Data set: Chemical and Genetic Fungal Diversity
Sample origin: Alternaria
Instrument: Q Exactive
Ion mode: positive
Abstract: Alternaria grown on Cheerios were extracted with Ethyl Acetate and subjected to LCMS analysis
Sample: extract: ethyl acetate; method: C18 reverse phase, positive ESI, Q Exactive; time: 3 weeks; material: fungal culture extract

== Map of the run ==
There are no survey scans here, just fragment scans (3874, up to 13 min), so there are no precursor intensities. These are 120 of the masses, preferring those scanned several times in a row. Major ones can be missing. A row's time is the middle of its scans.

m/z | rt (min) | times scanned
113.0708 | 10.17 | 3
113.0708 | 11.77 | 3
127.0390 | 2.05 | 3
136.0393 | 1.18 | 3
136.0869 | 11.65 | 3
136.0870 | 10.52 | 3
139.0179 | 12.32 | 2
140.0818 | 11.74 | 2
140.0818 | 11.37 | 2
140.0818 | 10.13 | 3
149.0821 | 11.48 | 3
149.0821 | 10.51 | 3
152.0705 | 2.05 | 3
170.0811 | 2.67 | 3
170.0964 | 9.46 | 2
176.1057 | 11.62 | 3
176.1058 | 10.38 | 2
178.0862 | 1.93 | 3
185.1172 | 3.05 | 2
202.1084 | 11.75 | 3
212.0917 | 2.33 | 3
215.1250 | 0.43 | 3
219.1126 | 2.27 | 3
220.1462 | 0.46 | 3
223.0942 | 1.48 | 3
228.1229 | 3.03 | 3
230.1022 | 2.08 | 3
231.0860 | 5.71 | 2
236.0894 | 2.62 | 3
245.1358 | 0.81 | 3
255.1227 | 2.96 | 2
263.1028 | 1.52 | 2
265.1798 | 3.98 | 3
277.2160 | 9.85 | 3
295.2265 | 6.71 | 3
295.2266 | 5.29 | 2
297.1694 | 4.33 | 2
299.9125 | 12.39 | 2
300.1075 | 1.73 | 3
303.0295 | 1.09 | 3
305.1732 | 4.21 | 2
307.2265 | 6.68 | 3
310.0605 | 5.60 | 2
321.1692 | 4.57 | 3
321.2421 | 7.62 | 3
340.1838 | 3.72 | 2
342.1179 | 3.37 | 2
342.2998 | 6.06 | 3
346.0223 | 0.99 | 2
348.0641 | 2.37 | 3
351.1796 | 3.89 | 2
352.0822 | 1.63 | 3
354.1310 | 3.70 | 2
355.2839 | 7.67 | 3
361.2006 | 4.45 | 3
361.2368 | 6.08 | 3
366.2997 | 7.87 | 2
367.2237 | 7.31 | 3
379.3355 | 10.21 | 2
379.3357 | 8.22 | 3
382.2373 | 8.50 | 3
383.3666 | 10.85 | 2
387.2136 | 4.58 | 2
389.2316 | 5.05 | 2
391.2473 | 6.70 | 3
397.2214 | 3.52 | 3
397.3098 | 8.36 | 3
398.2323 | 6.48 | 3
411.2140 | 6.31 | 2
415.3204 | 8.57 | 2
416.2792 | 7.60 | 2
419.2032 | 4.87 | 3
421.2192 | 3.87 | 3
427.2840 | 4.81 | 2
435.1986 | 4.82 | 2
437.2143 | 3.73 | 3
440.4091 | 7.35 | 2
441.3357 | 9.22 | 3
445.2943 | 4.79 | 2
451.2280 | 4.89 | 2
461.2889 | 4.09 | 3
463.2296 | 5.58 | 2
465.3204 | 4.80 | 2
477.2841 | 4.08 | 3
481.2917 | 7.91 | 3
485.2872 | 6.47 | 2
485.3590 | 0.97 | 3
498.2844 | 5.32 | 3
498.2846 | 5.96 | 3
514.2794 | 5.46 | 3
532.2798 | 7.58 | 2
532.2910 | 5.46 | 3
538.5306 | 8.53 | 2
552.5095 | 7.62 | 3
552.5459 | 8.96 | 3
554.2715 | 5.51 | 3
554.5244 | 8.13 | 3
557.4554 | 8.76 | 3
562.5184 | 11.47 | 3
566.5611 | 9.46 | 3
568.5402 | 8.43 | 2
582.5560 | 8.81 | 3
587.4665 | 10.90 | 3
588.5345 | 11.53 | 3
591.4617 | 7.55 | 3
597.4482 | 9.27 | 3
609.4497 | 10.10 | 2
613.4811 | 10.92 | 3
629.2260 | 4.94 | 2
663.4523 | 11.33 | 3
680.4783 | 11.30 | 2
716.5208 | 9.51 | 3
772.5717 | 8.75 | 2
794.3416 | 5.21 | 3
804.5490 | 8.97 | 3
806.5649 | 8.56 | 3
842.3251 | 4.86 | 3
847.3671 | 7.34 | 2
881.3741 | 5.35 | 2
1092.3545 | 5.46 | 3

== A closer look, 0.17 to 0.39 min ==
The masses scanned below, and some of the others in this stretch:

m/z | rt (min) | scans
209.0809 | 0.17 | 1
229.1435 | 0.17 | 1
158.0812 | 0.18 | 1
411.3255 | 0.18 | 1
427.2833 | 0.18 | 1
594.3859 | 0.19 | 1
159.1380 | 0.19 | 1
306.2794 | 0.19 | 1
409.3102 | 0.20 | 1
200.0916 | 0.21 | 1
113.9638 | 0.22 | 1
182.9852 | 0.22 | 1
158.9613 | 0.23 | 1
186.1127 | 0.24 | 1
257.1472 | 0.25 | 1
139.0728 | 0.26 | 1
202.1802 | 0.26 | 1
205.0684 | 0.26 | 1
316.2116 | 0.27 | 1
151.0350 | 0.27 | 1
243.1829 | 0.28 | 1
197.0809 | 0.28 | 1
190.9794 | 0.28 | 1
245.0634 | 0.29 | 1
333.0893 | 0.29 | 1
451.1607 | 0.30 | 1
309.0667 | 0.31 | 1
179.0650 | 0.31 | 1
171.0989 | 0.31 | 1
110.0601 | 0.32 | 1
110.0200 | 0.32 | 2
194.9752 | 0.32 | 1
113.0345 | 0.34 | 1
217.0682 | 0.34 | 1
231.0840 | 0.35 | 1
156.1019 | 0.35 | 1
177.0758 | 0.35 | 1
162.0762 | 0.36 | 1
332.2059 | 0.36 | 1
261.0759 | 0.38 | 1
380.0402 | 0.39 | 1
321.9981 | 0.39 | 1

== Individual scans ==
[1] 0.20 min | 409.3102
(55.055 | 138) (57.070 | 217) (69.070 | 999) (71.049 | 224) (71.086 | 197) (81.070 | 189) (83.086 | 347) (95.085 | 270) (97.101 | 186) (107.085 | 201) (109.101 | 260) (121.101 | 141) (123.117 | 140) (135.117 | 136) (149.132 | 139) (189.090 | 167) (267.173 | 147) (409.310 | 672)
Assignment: Ion formula probably C28H41O2+.
Peaks: 55.055 C4H7+ | 57.070 C4H9+ | 69.070 C5H9+ | 71.049 C4H7O+ | 71.086 C5H11+ | 81.070 C6H9+ | 83.086 C6H11+ | 95.085 C7H11+ | 97.101 C7H13+ | 107.085 C8H11+ | 109.101 C8H13+ | 123.117 C9H15+ | 135.117 C10H15+ | 149.132 C11H17+ | 189.090 C12H13O2+ | 267.173 C19H23O+ | 409.310 C28H41O2+ (precursor)

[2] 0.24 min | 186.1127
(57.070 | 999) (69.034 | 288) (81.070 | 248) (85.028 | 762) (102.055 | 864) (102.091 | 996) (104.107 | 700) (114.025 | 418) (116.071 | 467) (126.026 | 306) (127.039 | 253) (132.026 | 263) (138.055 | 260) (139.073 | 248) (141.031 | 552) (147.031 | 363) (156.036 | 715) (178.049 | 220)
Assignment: Ion formula probably C9H16NO3+. A better scan would help confirm this.
Peaks: 57.070 C4H9+ | 69.034 C4H5O+ | 81.070 C6H9+ | 85.028 C4H5O2+ | 102.055 C4H8NO2+ (loss of C5H8O) | 102.091 C5H12NO+ (loss of C4H4O2) | 104.107 C5H14NO+ (loss of C4H2O2) | 116.071 C5H10NO2+ (loss of C4H6O) | 127.039 C6H7O3+ (loss of C3H9N) | 138.055 C7H8NO2+

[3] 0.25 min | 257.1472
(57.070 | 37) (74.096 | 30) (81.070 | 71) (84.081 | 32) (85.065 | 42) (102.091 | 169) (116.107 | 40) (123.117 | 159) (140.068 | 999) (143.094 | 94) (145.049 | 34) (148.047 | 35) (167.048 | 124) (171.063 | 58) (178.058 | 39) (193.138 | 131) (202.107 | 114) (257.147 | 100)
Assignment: Composition C10H22N2NaO4+; not identified further. A better scan would help confirm this.
Peaks: 81.070 C6H9+ | 85.065 C5H9O+ | 102.091 C5H12NO+ | 123.117 C9H15+ | 140.068 C5H11NNaO2+ | 171.063 C6H12NaO4+ (loss of C4H10N2) | 202.107 C9H16NO4+ | 257.147 C10H22N2NaO4+ (precursor)

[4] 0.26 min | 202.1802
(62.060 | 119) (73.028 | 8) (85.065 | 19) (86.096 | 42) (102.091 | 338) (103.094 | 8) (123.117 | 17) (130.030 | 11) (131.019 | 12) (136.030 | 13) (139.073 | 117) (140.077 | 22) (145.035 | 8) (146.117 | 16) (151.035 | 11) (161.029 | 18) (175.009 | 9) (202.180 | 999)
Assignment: Likely 4-Hydroxy-1-(2-hydroxyethyl)-2,2,6,6-tetramethylpiperidine, CC1(C)CC(O)CC(C)(C)N1CCO (C11H23NO2, [M+H]+). Likely class: Piperidines.
Peaks: 62.060 C2H8NO+ | 85.065 C5H9O+ | 86.096 C5H12N+ | 102.091 C5H12NO+ | 123.117 C9H15+ | 146.117 C7H16NO2+ (loss of C4H8) | 202.180 C11H24NO2+ (precursor)
Chance of each structure for C11H23NO2 [M+H]+: 4-Hydroxy-1-(2-hydroxyethyl)-2,2,6,6-tetramethylpiperidine, CC1(C)CC(O)CC(C)(C)N1CCO, p=0.74 | 1-(2-hydroxyethyl)-2,2,5,6-tetramethylpiperidin-4-ol, CC1C(O)CC(C)(C)N(CCO)C1C, p=0.04 | 1-(2-hydroxyethyl)-2,2,5,5-tetramethylpiperidin-4-ol, CC1(C)CN(CCO)C(C)(C)CC1O, p=0.04 | none of these, p=0.18

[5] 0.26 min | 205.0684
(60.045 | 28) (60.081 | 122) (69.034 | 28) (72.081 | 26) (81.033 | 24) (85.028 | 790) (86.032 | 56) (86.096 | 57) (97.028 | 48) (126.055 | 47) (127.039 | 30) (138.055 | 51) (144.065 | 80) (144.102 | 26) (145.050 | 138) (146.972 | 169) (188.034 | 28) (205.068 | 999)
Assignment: [M+Na]+ of C6H14O6; probably Mannitol, OCC(O)C(O)C(O)C(O)CO or a near isomer. Likely class: Organooxygen compounds.
Peaks: 85.028 C4H5O2+ | 97.028 C5H5O2+ | 145.050 C6H9O4+ | 205.068 C6H14NaO6+ (precursor)

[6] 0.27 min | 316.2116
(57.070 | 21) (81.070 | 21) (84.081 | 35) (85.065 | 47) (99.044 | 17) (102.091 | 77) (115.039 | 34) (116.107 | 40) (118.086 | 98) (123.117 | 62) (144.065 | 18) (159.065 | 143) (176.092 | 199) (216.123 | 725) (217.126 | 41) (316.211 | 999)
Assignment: Tentatively COC(=O)CCC(=O)OCCN1C(C)(C)CC(O)CC1(C)C (C16H29NO5, [M+H]+).
Peaks: 84.081 C5H10N+ | 85.065 C5H9O+ | 102.091 C5H12NO+ | 115.039 C5H7O3+ | 116.107 C6H14NO+ | 118.086 C5H12NO2+ | 123.117 C9H15+ | 159.065 C7H11O4+ | 176.092 C7H14NO4+ | 216.123 C10H18NO4+ | 316.211 C16H30NO5+ (precursor)
Chance of each structure for C16H29NO5 [M+H]+: COC(=O)CCC(=O)OCCN1C(C)(C)CC(O)CC1(C)C, p=0.65 | C=C(CC(=O)OC)OOCCN1C(C)(C)CC(O)CC1(C)C, p=0.06 | COC(=O)CCC(=O)OCCN1C(C)(C)CCC(O)C1(C)C, p=0.03 | none of these, p=0.26

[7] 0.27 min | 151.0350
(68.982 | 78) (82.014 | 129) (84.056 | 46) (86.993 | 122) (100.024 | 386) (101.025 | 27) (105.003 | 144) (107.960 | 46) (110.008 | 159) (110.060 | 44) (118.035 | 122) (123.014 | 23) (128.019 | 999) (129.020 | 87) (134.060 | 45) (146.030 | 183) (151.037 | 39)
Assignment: Likely magnesium adduct ion: MgC5H7N2O2+.

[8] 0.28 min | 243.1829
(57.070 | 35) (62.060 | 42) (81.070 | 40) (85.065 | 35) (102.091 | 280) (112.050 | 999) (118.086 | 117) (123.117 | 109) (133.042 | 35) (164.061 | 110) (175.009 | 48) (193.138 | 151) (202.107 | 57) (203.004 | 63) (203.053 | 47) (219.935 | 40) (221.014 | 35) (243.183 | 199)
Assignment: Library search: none. No confident formula. By mass alone: 123.117 C9H15+, 118.086 C5H12NO2+, 112.050 C4H6N3O+, 102.091 C5H12NO+.

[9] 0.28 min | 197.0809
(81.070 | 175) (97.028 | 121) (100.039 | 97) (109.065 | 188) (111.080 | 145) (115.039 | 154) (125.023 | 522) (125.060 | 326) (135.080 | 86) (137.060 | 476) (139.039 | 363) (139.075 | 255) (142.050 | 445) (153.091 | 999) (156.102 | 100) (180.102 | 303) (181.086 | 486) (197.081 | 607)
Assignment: Composition C10H13O4+; not identified further.
Peaks: 81.070 C6H9+ | 97.028 C5H5O2+ | 109.065 C7H9O+ (loss of C3H4O3) | 111.080 C7H11O+ (loss of C3H2O3) | 115.039 C5H7O3+ (loss of C5H6O) | 125.023 C6H5O3+ (loss of C4H8O) | 125.060 C7H9O2+ (loss of C3H4O2) | 135.080 C9H11O+ (loss of CH2O3) | 137.060 C8H9O2+ (loss of C2H4O2) | 139.039 C7H7O3+ (loss of C3H6O) | 139.075 C8H11O2+ (loss of C2H2O2) | 153.091 C9H13O2+ (loss of CO2) | 197.081 C10H13O4+ (precursor)

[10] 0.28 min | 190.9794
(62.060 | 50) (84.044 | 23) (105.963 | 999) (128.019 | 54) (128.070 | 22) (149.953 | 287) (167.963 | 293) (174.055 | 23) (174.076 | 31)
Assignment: Likely inorganic or metal-containing ion.

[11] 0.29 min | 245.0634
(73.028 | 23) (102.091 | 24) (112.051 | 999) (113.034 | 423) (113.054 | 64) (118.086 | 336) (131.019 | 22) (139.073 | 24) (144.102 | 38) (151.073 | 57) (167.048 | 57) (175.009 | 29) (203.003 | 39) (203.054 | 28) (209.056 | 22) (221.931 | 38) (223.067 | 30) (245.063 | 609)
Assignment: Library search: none. No confident formula. By mass alone: 113.034 C4H5N2O2+, 112.051 C4H6N3O+.

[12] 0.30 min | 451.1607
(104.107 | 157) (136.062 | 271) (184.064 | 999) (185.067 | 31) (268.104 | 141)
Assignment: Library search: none. No confident formula. By mass alone: 136.062 C5H6N5+, 104.107 C5H14NO+. Commonly read as 136.062 (protonated adenine), 104.107 (choline), though other structures fit.

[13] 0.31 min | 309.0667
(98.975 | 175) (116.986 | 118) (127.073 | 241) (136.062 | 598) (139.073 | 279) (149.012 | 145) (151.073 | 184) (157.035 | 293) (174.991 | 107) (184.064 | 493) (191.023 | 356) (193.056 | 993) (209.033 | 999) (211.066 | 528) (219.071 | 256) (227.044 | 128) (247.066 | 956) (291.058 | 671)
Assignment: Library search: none. No confident formula.

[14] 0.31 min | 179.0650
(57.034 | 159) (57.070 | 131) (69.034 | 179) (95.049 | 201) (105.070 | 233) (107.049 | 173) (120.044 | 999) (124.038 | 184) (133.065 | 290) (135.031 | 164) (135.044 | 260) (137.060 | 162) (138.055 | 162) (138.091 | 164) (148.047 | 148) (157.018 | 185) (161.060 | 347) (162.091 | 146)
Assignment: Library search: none. No confident formula. By mass alone: 105.070 C8H9+.

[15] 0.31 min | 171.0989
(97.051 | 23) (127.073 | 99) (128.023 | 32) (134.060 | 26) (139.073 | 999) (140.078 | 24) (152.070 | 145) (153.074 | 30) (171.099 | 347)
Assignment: Likely 2-N-(methoxymethyl)-1,3,5-triazine-2,4,6-triamine, COCNc1nc(N)nc(N)n1 (C5H10N6O, [M+H]+).
Chance of each structure for C5H10N6O [M+H]+: 2-N-(methoxymethyl)-1,3,5-triazine-2,4,6-triamine, COCNc1nc(N)nc(N)n1, p=0.73 | none of these, p=0.27

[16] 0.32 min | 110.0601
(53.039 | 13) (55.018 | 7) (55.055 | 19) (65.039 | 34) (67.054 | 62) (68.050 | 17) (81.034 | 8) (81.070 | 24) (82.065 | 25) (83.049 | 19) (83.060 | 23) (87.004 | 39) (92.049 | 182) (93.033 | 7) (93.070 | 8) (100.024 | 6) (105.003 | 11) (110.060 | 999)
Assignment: Composition C6H8NO+; not identified further.
Peaks: 53.039 C4H5+ (loss of C2H3NO) | 55.055 C4H7+ (loss of C2HNO) | 65.039 C5H5+ (loss of CH3NO) | 67.054 C5H7+ (loss of HNCO) | 68.050 C4H6N+ (loss of C2H2O) | 81.034 C5H5O+ (loss of CH3N) | 82.065 C5H8N+ (loss of CO) | 83.049 C5H7O+ (loss of HCN) | 92.049 C6H6N+ (loss of H2O) | 93.033 C6H5O+ (loss of NH3) | 110.060 C6H8NO+ (precursor)

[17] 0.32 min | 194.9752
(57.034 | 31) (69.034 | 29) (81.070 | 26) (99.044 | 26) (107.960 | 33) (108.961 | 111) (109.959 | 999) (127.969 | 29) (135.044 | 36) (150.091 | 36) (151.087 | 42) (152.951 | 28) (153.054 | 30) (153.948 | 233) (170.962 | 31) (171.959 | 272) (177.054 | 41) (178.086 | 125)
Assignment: Likely inorganic or metal-containing ion.

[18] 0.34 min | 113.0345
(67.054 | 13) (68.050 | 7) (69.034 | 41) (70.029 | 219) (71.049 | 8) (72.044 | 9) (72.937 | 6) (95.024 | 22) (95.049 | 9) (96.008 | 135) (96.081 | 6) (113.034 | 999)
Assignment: [M+H]+ of Uracil (C4H4N2O2); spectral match. O=c1[nH]ccc(=O)[nH]1.
Peaks: 70.029 C3H4NO+ (loss of HNCO) | 95.024 C4H3N2O+ (loss of H2O) | 96.008 C4H2NO2+ (loss of NH3) | 113.034 C4H5N2O2+ (precursor)

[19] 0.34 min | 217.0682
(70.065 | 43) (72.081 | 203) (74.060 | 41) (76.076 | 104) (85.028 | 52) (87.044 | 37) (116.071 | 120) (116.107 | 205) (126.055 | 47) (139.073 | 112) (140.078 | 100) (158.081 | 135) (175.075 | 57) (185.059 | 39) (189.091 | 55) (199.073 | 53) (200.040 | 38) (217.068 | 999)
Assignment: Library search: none. No confident formula. By mass alone: 126.055 C6H8NO2+, 87.044 C4H7O2+, 74.060 C3H8NO+, 70.065 C4H8N+. Commonly read as 70.065 (proline immonium), though other structures fit.

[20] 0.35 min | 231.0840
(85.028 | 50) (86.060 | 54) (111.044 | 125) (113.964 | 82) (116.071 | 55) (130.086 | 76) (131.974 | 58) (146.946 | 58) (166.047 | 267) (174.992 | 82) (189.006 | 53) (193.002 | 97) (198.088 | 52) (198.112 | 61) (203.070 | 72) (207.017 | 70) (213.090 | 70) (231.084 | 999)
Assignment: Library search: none. No confident formula. By mass alone: 86.060 C4H8NO+.

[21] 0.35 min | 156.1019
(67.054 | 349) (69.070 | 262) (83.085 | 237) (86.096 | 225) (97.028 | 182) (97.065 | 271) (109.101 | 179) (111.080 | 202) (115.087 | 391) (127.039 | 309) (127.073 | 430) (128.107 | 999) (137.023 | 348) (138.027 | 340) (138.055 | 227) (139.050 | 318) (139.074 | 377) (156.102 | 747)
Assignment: Composition C8H14NO2+; not identified further.
Peaks: 67.054 C5H7+ (loss of C3H7NO2) | 69.070 C5H9+ (loss of C3H5NO2) | 83.085 C6H11+ (loss of C2H3NO2) | 86.096 C5H12N+ (loss of C3H2O2) | 97.028 C5H5O2+ (loss of C3H9N) | 97.065 C6H9O+ (loss of C2H5NO) | 111.080 C7H11O+ (loss of CH3NO) | 128.107 C7H14NO+ (loss of CO) | 156.102 C8H14NO2+ (precursor)
Chance of each structure for C8H13NO2 [M+H]+: Bemegride, CCC1(C)CC(=O)NC(=O)C1, p=0.23 | none of these, p=0.77

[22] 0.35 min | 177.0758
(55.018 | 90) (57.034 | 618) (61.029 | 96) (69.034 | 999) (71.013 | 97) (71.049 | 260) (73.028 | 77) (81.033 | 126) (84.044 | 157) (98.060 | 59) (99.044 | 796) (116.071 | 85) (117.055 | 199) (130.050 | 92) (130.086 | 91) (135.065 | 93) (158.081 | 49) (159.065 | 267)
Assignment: Composition C7H13O5+; not identified further.
Peaks: 55.018 C3H3O+ | 57.034 C3H5O+ | 61.029 C2H5O2+ | 69.034 C4H5O+ | 71.013 C3H3O2+ | 71.049 C4H7O+ | 73.028 C3H5O2+ | 81.033 C5H5O+ | 99.044 C5H7O2+ (loss of C2H6O3) | 117.055 C5H9O3+ (loss of C2H4O2) | 135.065 C5H11O4+ (loss of C2H2O) | 159.065 C7H11O4+ (loss of H2O)

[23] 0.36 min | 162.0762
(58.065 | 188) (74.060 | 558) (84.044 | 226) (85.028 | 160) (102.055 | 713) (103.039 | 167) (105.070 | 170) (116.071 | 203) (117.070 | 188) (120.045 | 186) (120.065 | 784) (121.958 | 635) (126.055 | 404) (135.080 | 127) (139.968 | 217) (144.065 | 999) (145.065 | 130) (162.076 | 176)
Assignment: C6H12NO4+; most likely C6H11NO4 as [M+H]+. No structure assigned.
Peaks: 58.065 C3H8N+ | 74.060 C3H8NO+ (loss of C3H4O3) | 84.044 C4H6NO+ (loss of C2H6O3) | 85.028 C4H5O2+ (loss of C2H7NO2) | 102.055 C4H8NO2+ (loss of C2H4O2) | 103.039 C4H7O3+ (loss of C2H5NO) | 116.071 C5H10NO2+ (loss of CH2O2) | 120.065 C4H10NO3+ (loss of C2H2O) | 126.055 C6H8NO2+ (loss of 2 H2O) | 144.065 C6H10NO3+ (loss of H2O) | 162.076 C6H12NO4+ (precursor)

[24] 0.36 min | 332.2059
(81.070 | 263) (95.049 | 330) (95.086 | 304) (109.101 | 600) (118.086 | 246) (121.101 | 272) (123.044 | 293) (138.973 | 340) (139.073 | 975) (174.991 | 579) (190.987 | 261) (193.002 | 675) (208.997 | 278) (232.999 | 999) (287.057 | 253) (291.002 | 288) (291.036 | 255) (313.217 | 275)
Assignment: Ion formula probably C16H30NO6+. A better scan would help confirm this. Much of the strong signal is not assigned to this ion.

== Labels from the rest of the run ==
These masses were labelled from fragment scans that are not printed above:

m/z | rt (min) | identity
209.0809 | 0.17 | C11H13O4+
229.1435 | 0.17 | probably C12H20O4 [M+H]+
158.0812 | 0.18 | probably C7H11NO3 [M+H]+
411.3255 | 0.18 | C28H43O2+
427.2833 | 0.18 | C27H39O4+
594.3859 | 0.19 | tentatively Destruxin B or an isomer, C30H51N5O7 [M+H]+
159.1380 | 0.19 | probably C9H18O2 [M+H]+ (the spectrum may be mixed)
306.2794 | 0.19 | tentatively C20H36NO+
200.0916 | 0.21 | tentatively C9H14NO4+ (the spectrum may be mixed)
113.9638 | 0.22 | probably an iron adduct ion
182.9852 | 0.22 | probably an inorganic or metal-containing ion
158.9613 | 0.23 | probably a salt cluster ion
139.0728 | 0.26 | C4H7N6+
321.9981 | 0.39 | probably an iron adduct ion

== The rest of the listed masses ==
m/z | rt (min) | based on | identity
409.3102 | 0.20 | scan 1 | tentatively C28H41O2+
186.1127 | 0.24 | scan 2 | tentatively C9H16NO3+
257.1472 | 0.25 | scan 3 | probably C10H22N2NaO4+
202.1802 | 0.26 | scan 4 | likely 4-Hydroxy-1-(2-hydroxyethyl)-2,2,6,6-tetramethylpiperidine, C11H23NO2 [M+H]+, usually a lab contaminant
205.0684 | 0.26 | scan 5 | likely Mannitol or an isomer, C6H14O6 [M+Na]+
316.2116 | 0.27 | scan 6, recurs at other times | tentatively COC(=O)CCC(=O)OCCN1C(C)(C)CC(O)CC1(C)C, C16H29NO5 [M+H]+, usually a lab contaminant (perhaps background, or a peak's tail)
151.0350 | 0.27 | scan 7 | probably a magnesium adduct ion
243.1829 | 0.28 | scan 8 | not assigned
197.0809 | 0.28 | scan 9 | C10H13O4+
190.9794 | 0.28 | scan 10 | probably an inorganic or metal-containing ion
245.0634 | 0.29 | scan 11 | not assigned
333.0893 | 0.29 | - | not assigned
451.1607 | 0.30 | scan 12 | not assigned
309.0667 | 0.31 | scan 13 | not assigned
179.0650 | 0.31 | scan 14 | not assigned
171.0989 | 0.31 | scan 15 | likely 2-N-(methoxymethyl)-1,3,5-triazine-2,4,6-triamine, C5H10N6O [M+H]+
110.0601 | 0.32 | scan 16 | C6H8NO+
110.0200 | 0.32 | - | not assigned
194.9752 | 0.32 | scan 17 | probably an inorganic or metal-containing ion
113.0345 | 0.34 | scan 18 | putatively Uracil, C4H4N2O2 [M+H]+
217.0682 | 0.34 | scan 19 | not assigned
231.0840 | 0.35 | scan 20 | not assigned
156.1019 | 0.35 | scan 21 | C8H14NO2+
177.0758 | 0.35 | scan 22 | C7H13O5+
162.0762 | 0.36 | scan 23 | probably C6H11NO4 [M+H]+
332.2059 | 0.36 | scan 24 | tentatively C16H30NO6+ (the spectrum may be mixed)
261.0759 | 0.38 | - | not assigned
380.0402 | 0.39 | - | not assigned